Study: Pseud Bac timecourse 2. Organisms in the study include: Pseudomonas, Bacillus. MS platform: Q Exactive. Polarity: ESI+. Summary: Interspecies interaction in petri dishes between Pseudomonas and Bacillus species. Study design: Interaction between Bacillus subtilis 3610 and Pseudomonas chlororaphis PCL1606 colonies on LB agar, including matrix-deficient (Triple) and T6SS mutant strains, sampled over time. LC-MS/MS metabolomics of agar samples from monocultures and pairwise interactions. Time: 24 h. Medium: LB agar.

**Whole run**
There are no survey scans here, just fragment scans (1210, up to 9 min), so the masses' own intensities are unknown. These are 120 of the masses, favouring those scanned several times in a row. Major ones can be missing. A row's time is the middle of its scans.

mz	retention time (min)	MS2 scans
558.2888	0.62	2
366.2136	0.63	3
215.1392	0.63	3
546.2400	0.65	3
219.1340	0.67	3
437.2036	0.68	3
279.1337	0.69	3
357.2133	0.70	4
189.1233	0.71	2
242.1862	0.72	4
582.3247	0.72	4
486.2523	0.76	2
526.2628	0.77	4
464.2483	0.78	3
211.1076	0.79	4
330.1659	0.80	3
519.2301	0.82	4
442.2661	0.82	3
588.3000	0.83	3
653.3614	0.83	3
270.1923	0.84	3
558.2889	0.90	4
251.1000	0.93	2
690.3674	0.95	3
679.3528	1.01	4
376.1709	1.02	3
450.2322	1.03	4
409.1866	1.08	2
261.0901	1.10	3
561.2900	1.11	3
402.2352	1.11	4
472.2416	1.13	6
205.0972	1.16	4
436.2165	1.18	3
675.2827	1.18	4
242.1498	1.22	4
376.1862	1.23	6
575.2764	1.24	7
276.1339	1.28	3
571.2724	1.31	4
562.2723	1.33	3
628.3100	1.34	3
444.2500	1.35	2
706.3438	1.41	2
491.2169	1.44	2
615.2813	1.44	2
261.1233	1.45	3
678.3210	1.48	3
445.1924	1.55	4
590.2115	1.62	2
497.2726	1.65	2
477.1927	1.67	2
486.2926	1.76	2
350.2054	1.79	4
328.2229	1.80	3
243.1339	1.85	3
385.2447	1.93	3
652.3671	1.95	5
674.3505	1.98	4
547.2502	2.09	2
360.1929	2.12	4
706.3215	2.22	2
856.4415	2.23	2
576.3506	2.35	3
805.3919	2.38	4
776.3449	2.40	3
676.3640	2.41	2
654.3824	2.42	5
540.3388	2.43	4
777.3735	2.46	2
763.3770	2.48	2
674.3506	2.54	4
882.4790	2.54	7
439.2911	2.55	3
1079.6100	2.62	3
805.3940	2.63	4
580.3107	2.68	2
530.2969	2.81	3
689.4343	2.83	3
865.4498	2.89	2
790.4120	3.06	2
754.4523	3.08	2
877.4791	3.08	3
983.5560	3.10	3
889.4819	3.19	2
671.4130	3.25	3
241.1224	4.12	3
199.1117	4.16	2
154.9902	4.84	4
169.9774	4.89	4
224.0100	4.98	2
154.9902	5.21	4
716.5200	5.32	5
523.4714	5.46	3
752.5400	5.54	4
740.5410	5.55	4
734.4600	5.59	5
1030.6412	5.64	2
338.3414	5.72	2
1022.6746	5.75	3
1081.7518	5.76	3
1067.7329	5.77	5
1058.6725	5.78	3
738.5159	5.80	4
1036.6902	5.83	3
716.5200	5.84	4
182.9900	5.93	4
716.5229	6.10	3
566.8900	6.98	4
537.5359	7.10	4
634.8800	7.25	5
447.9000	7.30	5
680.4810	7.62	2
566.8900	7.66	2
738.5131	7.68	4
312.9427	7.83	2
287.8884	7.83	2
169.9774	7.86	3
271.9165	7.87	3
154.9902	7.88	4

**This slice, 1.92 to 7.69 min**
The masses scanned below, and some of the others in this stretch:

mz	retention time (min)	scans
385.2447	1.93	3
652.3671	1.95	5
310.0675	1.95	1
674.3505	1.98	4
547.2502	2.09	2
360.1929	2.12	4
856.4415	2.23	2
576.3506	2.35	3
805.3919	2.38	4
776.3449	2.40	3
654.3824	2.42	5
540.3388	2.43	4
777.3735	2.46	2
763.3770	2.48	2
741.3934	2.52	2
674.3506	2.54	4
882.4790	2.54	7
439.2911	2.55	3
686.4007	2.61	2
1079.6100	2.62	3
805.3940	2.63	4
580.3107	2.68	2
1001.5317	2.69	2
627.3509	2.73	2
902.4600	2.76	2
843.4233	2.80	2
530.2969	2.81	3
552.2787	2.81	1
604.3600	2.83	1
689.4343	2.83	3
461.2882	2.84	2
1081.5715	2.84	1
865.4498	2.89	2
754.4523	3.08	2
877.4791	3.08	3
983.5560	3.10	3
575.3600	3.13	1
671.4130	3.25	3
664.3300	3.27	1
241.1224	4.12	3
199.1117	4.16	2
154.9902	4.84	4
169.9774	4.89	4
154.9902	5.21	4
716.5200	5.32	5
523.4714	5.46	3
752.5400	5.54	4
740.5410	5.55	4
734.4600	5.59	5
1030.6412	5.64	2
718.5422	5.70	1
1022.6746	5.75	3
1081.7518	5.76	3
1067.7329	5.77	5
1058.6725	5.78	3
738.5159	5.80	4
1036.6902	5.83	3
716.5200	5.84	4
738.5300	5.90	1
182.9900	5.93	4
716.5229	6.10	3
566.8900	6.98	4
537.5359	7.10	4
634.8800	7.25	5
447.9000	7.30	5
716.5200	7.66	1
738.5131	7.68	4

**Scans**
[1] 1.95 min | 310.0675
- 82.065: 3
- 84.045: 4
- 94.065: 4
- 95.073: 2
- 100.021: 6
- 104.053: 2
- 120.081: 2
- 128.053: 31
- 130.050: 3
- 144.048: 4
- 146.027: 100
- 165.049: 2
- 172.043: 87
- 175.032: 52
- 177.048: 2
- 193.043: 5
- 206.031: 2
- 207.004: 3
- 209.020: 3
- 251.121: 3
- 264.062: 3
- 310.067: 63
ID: Ranked ion formulas (unconfirmed): C13H16N3O2S2+, score 0.90. The first would be C13H15N3O2S2 as [M+H]+. Assuming C13H16N3O2S2+: assigned ions: 193.043 C9H9N2OS+, 175.032 C9H7N2S+, 172.043 C7H10NO2S+, 146.027 C5H8NO2S+, 144.048 C6H10NOS+, 128.053 C6H10NS+, 100.021 C4H6NS+, 94.065 C6H8N+. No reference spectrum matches.

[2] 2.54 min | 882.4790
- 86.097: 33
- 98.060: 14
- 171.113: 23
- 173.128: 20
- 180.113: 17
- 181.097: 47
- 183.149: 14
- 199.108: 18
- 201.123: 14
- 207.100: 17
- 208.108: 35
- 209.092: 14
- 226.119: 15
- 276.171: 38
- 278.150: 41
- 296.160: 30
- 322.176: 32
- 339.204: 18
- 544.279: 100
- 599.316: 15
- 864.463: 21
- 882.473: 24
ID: Fragments with one fitting formula: 173.128 C8H17N2O2+, 171.113 C8H15N2O2+, 98.060 C5H8NO+, 86.097 C5H12N+. Commonly read as 86.097 (leucine or isoleucine immonium), though other structures fit. No formula scored well. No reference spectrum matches.

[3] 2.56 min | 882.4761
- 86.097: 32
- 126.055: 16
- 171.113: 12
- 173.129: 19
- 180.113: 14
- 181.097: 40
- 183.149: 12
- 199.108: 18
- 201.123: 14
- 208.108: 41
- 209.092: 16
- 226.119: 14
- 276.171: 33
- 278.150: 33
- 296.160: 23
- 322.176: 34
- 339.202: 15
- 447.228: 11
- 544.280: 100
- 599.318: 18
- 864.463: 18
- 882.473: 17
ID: Fragments with one fitting formula: 173.129 C8H17N2O2+, 171.113 C8H15N2O2+, 126.055 C6H8NO2+, 86.097 C5H12N+. Commonly read as 86.097 (leucine or isoleucine immonium), though other structures fit. No formula scored well. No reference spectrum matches.

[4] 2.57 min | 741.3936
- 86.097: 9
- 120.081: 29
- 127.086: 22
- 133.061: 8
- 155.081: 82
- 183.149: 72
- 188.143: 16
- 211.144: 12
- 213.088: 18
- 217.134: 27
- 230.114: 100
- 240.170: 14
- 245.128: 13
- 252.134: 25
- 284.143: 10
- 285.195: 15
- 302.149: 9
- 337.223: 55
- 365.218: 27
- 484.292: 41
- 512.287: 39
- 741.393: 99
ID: Likely formula C36H52N8O9 ([M+H]+, ion C36H53N8O9+).
Peak formulas, by exact mass:
- 86.097 C5H12N+
- 120.081 C8H10N+
- 127.086 C6H11N2O+
- 133.061 C4H9N2O3+
- 155.081 C7H11N2O2+
- 183.149 C10H19N2O+
- 188.143 C13H18N+
- 211.144 C11H19N2O2+
- 217.134 C13H17N2O+
- 230.114 C9H16N3O4+
- 240.170 C12H22N3O2+
- 245.128 C14H17N2O2+
- 252.134 C12H18N3O3+
- 284.143 C21H18N+
- 302.149 C16H20N3O3+
- 741.393 C36H53N8O9+ (precursor)
Ranked candidates for C36H52N8O9 [M+H]+:
- CCC(C)C(NC(=O)C1CCCN1C(=O)CNC(=O)C1CCCN1C(=O)C(N)Cc1ccccc1)C(=O)N1CCCC1C(=O)NC(CC(N)=O)C(=O)O 0.47
- something else 0.53

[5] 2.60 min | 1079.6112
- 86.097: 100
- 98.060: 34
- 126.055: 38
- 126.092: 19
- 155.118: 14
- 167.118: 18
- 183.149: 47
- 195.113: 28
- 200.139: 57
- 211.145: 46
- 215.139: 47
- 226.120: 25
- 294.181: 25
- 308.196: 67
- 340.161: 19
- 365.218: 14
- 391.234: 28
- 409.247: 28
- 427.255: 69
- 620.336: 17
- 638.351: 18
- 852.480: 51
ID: [M+H]+ of C49H82N12O15; a weak lead is CCC(C)C(NC(=O)C(N)CC(N)=O)C(=O)N1CCCC1C(=O)N1CCCC1C(=O)NC(CC(C)C)C(=O)NC(C(=O)NC(CCC(N)=O)C(=O)NC(C(=O)N1CCCC1C(=O)NC(C(=O)O)C(C)C)C(C)O)C(C)O or something close to it.
Peak formulas, by exact mass:
- 86.097 C5H12N+
- 98.060 C5H8NO+
- 126.055 C6H8NO2+
- 126.092 C7H12NO+
- 155.118 C8H15N2O+
- 167.118 C9H15N2O+
- 183.149 C10H19N2O+
- 195.113 C10H15N2O2+
- 200.139 C9H18N3O2+
- 215.139 C10H19N2O3+
- 294.181 C15H24N3O3+
- 409.247 C21H29N8O+

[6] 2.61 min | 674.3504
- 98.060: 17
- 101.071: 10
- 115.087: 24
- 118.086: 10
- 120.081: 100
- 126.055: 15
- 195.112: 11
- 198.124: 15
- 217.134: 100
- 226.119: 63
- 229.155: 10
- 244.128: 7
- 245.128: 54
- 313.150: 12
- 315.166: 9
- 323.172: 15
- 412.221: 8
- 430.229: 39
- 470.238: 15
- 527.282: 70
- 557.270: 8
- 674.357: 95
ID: Fragments with one fitting formula: 126.055 C6H8NO2+, 120.081 C8H10N+, 118.086 C5H12NO2+, 115.087 C5H11N2O+, 101.071 C4H9N2O+, 98.060 C5H8NO+. Commonly read as 120.081 (phenylalanine immonium), though other structures fit. Ranked ion formulas (unconfirmed): C32H48N7O9+, score 0.11. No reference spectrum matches.

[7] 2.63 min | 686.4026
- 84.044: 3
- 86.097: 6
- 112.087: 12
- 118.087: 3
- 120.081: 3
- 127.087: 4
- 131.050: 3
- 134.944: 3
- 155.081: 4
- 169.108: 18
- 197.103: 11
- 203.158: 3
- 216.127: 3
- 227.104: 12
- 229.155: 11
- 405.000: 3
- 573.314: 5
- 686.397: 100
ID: Fragments with one fitting formula: 169.108 C7H13N4O+, 127.087 C6H11N2O+, 120.081 C8H10N+, 118.087 C5H12NO2+, 86.097 C5H12N+, 84.044 C4H6NO+. Commonly read as 120.081 (phenylalanine immonium), 86.097 (leucine or isoleucine immonium), though other structures fit. No formula scored well. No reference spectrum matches.

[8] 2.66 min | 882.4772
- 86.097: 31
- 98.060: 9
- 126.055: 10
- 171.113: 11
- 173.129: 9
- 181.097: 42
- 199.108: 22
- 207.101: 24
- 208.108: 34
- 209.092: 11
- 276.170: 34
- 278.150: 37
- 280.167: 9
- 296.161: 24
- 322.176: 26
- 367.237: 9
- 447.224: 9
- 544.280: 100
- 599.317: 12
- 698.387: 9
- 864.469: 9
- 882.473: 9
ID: Fragments with one fitting formula: 171.113 C8H15N2O2+, 126.055 C6H8NO2+, 86.097 C5H12N+. Commonly read as 86.097 (leucine or isoleucine immonium), though other structures fit. No formula scored well. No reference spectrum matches.

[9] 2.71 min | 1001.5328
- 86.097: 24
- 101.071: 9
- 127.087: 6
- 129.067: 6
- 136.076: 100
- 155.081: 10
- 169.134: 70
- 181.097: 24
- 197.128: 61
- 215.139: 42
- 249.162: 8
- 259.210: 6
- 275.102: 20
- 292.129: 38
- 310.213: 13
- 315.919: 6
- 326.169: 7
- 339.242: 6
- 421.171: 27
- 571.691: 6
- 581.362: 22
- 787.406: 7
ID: [M+H]+ of C47H72N10O14; a weak lead is CC(C)CC(NC(=O)C(NC(=O)C1CCCN1C(=O)C(CCC(=O)O)NC(=O)C(CCC(N)=O)NC(=O)C(N)Cc1ccc(O)cc1)C(C)C)C(=O)NCC(=O)N1CCCC1C(=O)NC(C(=O)O)C(C)C or something close to it. Class: Carboxylic acids and derivatives.
Peak formulas, by exact mass:
- 86.097 C5H12N+
- 101.071 C4H9N2O+
- 127.087 C6H11N2O+
- 136.076 C8H10NO+
- 155.081 C7H11N2O2+
- 169.134 C9H17N2O+
- 181.097 C9H13N2O2+
- 197.128 C10H17N2O2+
- 215.139 C10H19N2O3+
- 275.102 C14H15N2O4+
- 310.213 C16H28N3O3+
- 326.169 C11H20N9O3+
- 339.242 C22H31N2O+

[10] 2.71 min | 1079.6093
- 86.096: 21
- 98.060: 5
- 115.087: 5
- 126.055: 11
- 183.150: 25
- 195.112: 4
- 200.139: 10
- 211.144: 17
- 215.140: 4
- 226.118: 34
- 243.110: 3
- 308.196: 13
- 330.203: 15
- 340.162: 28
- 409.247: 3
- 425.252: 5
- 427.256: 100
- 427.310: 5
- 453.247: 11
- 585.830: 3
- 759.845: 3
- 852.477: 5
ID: Tentative composition C49H83N12O15+.
Peak formulas, by exact mass:
- 86.096 C5H12N+
- 98.060 C5H8NO+
- 115.087 C5H11N2O+
- 126.055 C6H8NO2+
- 183.150 C10H19N2O+
- 195.112 C10H15N2O2+
- 200.139 C9H18N3O2+
- 211.144 C11H19N2O2+
- 215.140 C10H19N2O3+
- 226.118 C10H16N3O3+
- 308.196 C16H26N3O3+

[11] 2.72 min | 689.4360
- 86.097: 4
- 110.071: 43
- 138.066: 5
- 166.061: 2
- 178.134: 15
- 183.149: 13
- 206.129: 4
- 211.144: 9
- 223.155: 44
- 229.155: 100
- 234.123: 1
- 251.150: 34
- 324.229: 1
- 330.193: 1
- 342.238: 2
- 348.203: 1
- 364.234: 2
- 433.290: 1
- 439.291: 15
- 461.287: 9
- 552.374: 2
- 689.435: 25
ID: [M+H]+ of C34H56N8O7; a weak lead is CC(C)CC(NC(=O)C1CCCN1C(=O)C(CC(C)C)NC(=O)C1CCCN1C(=O)C(CC(C)C)NC(=O)C(N)Cc1cnc[nH]1)C(=O)O or something close to it.
Peak formulas, by exact mass:
- 86.097 C5H12N+
- 110.071 C5H8N3+
- 138.066 C6H8N3O+
- 178.134 C10H16N3+
- 183.149 C10H19N2O+
- 211.144 C11H19N2O2+
- 223.155 C11H19N4O+
- 229.155 C11H21N2O3+
- 251.150 C12H19N4O2+
- 461.287 C23H37N6O4+
- 689.435 C34H57N8O7+ (precursor)
Ranked candidates for C34H56N8O7 [M+H]+:
- CC(C)CC(NC(=O)C1CCCN1C(=O)C(CC(C)C)NC(=O)C1CCCN1C(=O)C(CC(C)C)NC(=O)C(N)Cc1cnc[nH]1)C(=O)O 0.31
- CC(C)CC(N)C(=O)NC(Cc1cnc[nH]1)C(=O)NC(CC(C)C)C(=O)N1CCCC1C(=O)NC(CC(C)C)C(=O)N1CCCC1C(=O)O 0.04
- something else 0.65

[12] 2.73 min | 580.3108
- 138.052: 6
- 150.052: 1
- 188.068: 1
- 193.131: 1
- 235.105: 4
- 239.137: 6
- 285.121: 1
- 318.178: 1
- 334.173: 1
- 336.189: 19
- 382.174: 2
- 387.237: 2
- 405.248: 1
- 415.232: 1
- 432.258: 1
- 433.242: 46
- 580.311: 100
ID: [M+Na]+ of C29H43N5O6; probably CC(C)C(N)C(=O)NC(C(=O)N1CCCC1C(=O)N1CCCC1C(=O)NC(Cc1ccccc1)C(=O)O)C(C)C or a near isomer. Class: Polypeptides.
Peak formulas, by exact mass:
- 138.052 C5H9NNaO2+
- 235.105 C10H16N2NaO3+
- 239.137 C10H20N2NaO3+
- 433.242 C20H34N4NaO5+ (C9H9NO lost)
- 580.311 C29H43N5NaO6+ (precursor)

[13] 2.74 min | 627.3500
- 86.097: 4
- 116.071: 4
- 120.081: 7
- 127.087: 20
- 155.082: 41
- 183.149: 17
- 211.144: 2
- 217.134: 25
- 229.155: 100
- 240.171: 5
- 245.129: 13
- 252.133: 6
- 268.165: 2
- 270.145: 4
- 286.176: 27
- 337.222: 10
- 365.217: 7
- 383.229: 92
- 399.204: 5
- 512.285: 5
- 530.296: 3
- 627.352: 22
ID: [M+H]+ of C32H46N6O7; probably Isoleucine, L-prolyl-phenylalanyl-prolylglycyl-prolyl-, CCC(C)C(NC(=O)C1CCCN1C(=O)CNC(=O)C1CCCN1C(=O)C(Cc1ccccc1)NC(=O)C1CCCN1)C(=O)O or a near isomer. Class: Polypeptides.
Peak formulas, by exact mass:
- 86.097 C5H12N+
- 120.081 C8H10N+
- 127.087 C6H11N2O+
- 155.082 C7H11N2O2+
- 183.149 C10H19N2O+
- 217.134 C13H17N2O+
- 229.155 C11H21N2O3+
- 240.171 C12H22N3O2+
- 245.129 C14H17N2O2+
- 286.176 C13H24N3O4+
- 365.217 C18H29N4O4+
- 383.229 C18H31N4O5+
- 399.204 C21H27N4O4+
- 512.285 C27H38N5O5+ (C5H9NO2 lost)
- 627.352 C32H47N6O7+ (precursor)

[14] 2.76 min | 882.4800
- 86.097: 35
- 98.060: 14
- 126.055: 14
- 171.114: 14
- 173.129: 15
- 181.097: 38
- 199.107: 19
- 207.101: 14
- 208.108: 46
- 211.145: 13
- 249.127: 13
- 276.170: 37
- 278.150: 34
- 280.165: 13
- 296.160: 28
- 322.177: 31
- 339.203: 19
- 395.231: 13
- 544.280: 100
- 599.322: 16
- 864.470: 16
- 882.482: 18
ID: Mass differences fit H2O to 864.470. Fragments with one fitting formula: 173.129 C8H17N2O2+, 98.060 C5H8NO+, 86.097 C5H12N+. Commonly read as 86.097 (leucine or isoleucine immonium), though other structures fit. No formula scored well. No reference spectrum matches.

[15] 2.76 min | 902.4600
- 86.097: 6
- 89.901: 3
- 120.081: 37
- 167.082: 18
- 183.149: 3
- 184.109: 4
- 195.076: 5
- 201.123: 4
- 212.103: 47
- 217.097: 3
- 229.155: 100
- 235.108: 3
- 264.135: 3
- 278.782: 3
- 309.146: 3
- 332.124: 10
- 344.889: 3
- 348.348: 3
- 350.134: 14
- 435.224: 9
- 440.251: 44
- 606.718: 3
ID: Tentative composition C42H64N9O13+.
Peak formulas, by exact mass:
- 86.097 C5H12N+
- 120.081 C8H10N+
- 167.082 C8H11N2O2+
- 184.109 C8H14N3O2+
- 195.076 C9H11N2O3+
- 212.103 C9H14N3O3+
- 229.155 C11H21N2O3+
- 350.134 C16H20N3O6+

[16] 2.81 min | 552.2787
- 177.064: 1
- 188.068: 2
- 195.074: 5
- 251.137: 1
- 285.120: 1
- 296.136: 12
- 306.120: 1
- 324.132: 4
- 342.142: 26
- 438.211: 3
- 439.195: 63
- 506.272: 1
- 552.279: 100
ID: [M+Na]+ of C27H39N5O6; a weak lead is CC(C)CC(NC(=O)C1CCCN1C(=O)C(Cc1ccccc1)NC(=O)C1CCCN1C(=O)CN)C(=O)O or something close to it. Class: Polypeptides.
Peak formulas, by exact mass:
- 195.074 C7H12N2NaO3+
- 438.211 C21H29N5NaO4+ (C6H10O2 lost)
- 439.195 C21H28N4NaO5+ (C6H11NO lost)
- 552.279 C27H39N5NaO6+ (precursor)

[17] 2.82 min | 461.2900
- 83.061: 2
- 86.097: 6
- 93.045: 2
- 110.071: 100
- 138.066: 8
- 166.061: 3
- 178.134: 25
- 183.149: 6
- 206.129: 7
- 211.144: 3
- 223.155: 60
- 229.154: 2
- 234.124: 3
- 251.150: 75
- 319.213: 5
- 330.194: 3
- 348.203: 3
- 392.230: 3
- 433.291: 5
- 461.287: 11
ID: Fragments with one fitting formula: 138.066 C6H8N3O+, 110.071 C5H8N3+, 86.097 C5H12N+. Commonly read as 110.071 (histidine immonium), though other structures fit. No formula scored well. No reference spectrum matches.

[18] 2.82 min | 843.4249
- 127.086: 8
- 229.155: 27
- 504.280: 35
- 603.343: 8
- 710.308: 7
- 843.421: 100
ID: Likely formula C38H60N8O12 ([M+Na]+, ion C38H60N8NaO12+). Class: Polypeptides. This ion alone may not settle the call.
Peak formulas, by exact mass:
- 127.086 C6H11N2O+
- 843.421 C38H60N8NaO12+ (precursor)

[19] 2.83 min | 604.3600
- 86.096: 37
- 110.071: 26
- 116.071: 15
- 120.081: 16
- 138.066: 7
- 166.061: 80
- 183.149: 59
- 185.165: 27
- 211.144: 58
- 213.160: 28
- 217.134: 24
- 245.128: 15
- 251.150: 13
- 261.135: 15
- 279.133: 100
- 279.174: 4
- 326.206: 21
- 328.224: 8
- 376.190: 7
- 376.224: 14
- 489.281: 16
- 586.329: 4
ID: Fragments with one fitting formula: 138.066 C6H8N3O+, 120.081 C8H10N+, 116.071 C5H10NO2+, 110.071 C5H8N3+, 86.096 C5H12N+. Commonly read as 120.081 (phenylalanine immonium), 110.071 (histidine immonium), 86.096 (leucine or isoleucine immonium), though other structures fit. Ranked ion formulas (unconfirmed): C32H50N3O8+, score 0.31. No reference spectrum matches.

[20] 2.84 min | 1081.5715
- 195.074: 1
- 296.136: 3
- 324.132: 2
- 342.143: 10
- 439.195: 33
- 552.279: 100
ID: Appears at about the same time as scan 16, and the two masses fit one molecule, C27H39N5O6, as [M+Na]+ there and [2M+Na]+ here. So this ion is probably C54H78N10NaO12+.

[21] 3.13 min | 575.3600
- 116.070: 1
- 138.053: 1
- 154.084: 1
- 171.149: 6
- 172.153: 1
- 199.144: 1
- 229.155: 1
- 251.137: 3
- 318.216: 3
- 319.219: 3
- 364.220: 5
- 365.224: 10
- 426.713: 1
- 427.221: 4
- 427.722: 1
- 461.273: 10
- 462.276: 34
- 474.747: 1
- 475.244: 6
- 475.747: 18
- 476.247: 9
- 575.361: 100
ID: Tentative composition C28H49N5NaO6+. The selected precursor is its M+1 isotope peak.

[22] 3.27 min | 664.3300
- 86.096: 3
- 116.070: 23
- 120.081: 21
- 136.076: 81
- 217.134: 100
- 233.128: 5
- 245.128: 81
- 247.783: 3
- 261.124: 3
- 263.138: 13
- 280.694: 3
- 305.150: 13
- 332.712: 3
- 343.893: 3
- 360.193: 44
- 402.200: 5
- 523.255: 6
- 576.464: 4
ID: Tentative composition C30H46N7O10+.
Peak formulas, by exact mass:
- 116.070 C5H10NO2+
- 120.081 C8H10N+
- 136.076 C8H10NO+
- 217.134 C13H17N2O+
- 233.128 C13H17N2O2+
- 245.128 C14H17N2O2+
- 263.138 C14H19N2O3+

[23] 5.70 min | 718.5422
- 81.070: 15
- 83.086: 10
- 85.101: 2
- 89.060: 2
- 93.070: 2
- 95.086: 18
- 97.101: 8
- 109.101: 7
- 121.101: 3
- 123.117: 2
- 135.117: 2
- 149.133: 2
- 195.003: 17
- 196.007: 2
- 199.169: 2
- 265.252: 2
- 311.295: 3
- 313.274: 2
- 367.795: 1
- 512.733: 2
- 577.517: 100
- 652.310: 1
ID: Fragments with one fitting formula: 109.101 C8H13+, 97.101 C7H13+, 95.086 C7H11+, 83.086 C6H11+, 81.070 C6H9+. No formula scored well. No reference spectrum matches.

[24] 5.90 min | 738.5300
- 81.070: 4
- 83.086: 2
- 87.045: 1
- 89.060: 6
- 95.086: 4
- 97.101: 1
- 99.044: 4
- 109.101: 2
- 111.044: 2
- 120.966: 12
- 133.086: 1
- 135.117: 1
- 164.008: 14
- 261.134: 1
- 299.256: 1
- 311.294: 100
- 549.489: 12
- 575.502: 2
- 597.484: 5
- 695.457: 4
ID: Likely formula C38H73O10P ([M+NH4]+, ion C38H77NO10P+). Class: Glycerophospholipids. This scan alone may not settle the call.
Peak formulas, by exact mass:
- 99.044 C5H7O2+
- 311.294 C20H39O2+
- 549.489 C35H65O4+
- 597.484 C32H70O7P+ (C6H7NO3 lost)

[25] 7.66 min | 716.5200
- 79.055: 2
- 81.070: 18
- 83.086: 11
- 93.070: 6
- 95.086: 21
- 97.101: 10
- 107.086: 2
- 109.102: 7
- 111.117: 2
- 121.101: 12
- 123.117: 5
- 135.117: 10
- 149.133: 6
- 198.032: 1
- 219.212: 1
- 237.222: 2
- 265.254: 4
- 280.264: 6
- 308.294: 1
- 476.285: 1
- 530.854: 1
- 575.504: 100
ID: PE 34:2, C39H74NO8P, [M+H]+; phosphatidylethanolamine by its class-specific fragments.
Peak formulas, by exact mass:
- 81.070 C6H9+
- 83.086 C6H11+
- 93.070 C7H9+
- 95.086 C7H11+
- 97.101 C7H13+
- 109.102 C8H13+
- 121.101 C9H13+
- 123.117 C9H15+
- 135.117 C10H15+
- 149.133 C11H17+
- 280.264 C18H34NO+
- 575.504 C37H67O4+ (C2H8NO4P lost)

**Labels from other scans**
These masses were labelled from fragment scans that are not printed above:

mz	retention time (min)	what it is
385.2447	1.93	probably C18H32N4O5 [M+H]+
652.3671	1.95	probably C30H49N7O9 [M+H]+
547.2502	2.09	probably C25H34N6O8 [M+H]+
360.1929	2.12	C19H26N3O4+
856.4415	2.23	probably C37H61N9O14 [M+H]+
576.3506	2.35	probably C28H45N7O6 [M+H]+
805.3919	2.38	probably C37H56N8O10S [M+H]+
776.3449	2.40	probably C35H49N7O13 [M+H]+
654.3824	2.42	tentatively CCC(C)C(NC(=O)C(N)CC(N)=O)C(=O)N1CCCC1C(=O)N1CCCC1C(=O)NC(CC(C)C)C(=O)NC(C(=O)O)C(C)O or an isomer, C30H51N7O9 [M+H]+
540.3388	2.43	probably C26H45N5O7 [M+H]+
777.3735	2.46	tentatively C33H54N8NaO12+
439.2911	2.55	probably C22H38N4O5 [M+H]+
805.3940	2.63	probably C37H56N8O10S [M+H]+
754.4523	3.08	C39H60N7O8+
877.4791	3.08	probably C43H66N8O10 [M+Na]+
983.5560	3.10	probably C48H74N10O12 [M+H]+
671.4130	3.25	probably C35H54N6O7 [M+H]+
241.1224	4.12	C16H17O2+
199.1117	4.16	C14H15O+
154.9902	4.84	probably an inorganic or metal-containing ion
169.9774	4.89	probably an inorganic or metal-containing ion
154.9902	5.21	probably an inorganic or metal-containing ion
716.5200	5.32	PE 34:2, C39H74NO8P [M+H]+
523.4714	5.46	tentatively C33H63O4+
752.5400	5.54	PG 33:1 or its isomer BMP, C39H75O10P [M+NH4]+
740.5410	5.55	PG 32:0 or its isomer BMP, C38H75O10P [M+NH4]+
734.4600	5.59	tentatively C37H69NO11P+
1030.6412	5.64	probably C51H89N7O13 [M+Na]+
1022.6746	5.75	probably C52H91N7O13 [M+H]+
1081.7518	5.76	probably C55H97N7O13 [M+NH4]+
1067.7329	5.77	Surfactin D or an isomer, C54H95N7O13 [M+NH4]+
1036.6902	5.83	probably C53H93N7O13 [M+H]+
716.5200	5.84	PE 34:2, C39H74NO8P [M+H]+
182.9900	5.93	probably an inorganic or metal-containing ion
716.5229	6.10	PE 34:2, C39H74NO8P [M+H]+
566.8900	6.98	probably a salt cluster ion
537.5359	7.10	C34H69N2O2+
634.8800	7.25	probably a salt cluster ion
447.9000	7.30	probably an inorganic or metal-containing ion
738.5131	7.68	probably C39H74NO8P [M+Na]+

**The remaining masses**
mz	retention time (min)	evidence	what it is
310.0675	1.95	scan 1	unassigned
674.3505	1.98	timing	probably [M+Na]+ of the molecule that gives 652.3671 (C30H49N7O9)
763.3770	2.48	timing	probably [M+Na]+ of the molecule that gives 741.3934 (C36H52N8O9)
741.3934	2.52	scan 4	probably C36H52N8O9 [M+H]+
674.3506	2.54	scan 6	unassigned
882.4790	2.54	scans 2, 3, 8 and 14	unassigned
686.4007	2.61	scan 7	unassigned
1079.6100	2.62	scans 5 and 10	tentatively CCC(C)C(NC(=O)C(N)CC(N)=O)C(=O)N1CCCC1C(=O)N1CCCC1C(=O)NC(CC(C)C)C(=O)NC(C(=O)NC(CCC(N)=O)C(=O)NC(C(=O)N1CCCC1C(=O)NC(C(=O)O)C(C)C)C(C)O)C(C)O or an isomer, C49H82N12O15 [M+H]+
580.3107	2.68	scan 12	likely CC(C)C(N)C(=O)NC(C(=O)N1CCCC1C(=O)N1CCCC1C(=O)NC(Cc1ccccc1)C(=O)O)C(C)C or an isomer, C29H43N5O6 [M+Na]+
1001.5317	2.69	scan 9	tentatively CC(C)CC(NC(=O)C(NC(=O)C1CCCN1C(=O)C(CCC(=O)O)NC(=O)C(CCC(N)=O)NC(=O)C(N)Cc1ccc(O)cc1)C(C)C)C(=O)NCC(=O)N1CCCC1C(=O)NC(C(=O)O)C(C)C or an isomer, C47H72N10O14 [M+H]+
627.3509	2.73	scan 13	likely Isoleucine, L-prolyl-phenylalanyl-prolylglycyl-prolyl- or an isomer, C32H46N6O7 [M+H]+
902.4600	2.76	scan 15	tentatively C42H64N9O13+
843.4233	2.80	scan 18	probably C38H60N8O12 [M+Na]+
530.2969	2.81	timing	probably [M+H]+ of the molecule that gives 552.2787 (C27H39N5O6)
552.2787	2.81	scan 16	tentatively CC(C)CC(NC(=O)C1CCCN1C(=O)C(Cc1ccccc1)NC(=O)C1CCCN1C(=O)CN)C(=O)O or an isomer, C27H39N5O6 [M+Na]+
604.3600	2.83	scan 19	unassigned
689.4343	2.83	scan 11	tentatively CC(C)CC(NC(=O)C1CCCN1C(=O)C(CC(C)C)NC(=O)C1CCCN1C(=O)C(CC(C)C)NC(=O)C(N)Cc1cnc[nH]1)C(=O)O or an isomer, C34H56N8O7 [M+H]+
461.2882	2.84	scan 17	unassigned
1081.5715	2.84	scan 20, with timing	probably [2M+Na]+ of the molecule that gives 552.2787 (C27H39N5O6)
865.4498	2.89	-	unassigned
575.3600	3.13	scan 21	perhaps an isotope peak of C28H49N5NaO6+
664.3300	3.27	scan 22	tentatively C30H46N7O10+
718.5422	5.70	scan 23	unassigned
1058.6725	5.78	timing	probably [M+Na]+ of the molecule that gives 1036.6902 (C53H93N7O13)
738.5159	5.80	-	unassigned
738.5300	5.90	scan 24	probably C38H73O10P [M+NH4]+
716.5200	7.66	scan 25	PE 34:2, C39H74NO8P [M+H]+

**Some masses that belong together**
- At 1.95 min, 2 masses probably come from one molecule, C30H49N7O9: 652.3671 [M+H]+ and 674.3505 [M+Na]+.
- At 2.52 min, 2 masses probably come from one molecule, C36H52N8O9: 741.3934 [M+H]+ and 763.3770 [M+Na]+.
- At 2.81 min, 3 masses probably come from one molecule, tentatively CC(C)CC(NC(=O)C1CCCN1C(=O)C(Cc1ccccc1)NC(=O)C1CCCN1C(=O)CN)C(=O)O or an isomer (C27H39N5O6): 552.2787 [M+Na]+, 530.2969 [M+H]+ and 1081.5715 [2M+Na]+.
- At 5.83 min, 2 masses probably come from one molecule, C53H93N7O13: 1036.6902 [M+H]+ and 1058.6725 [M+Na]+.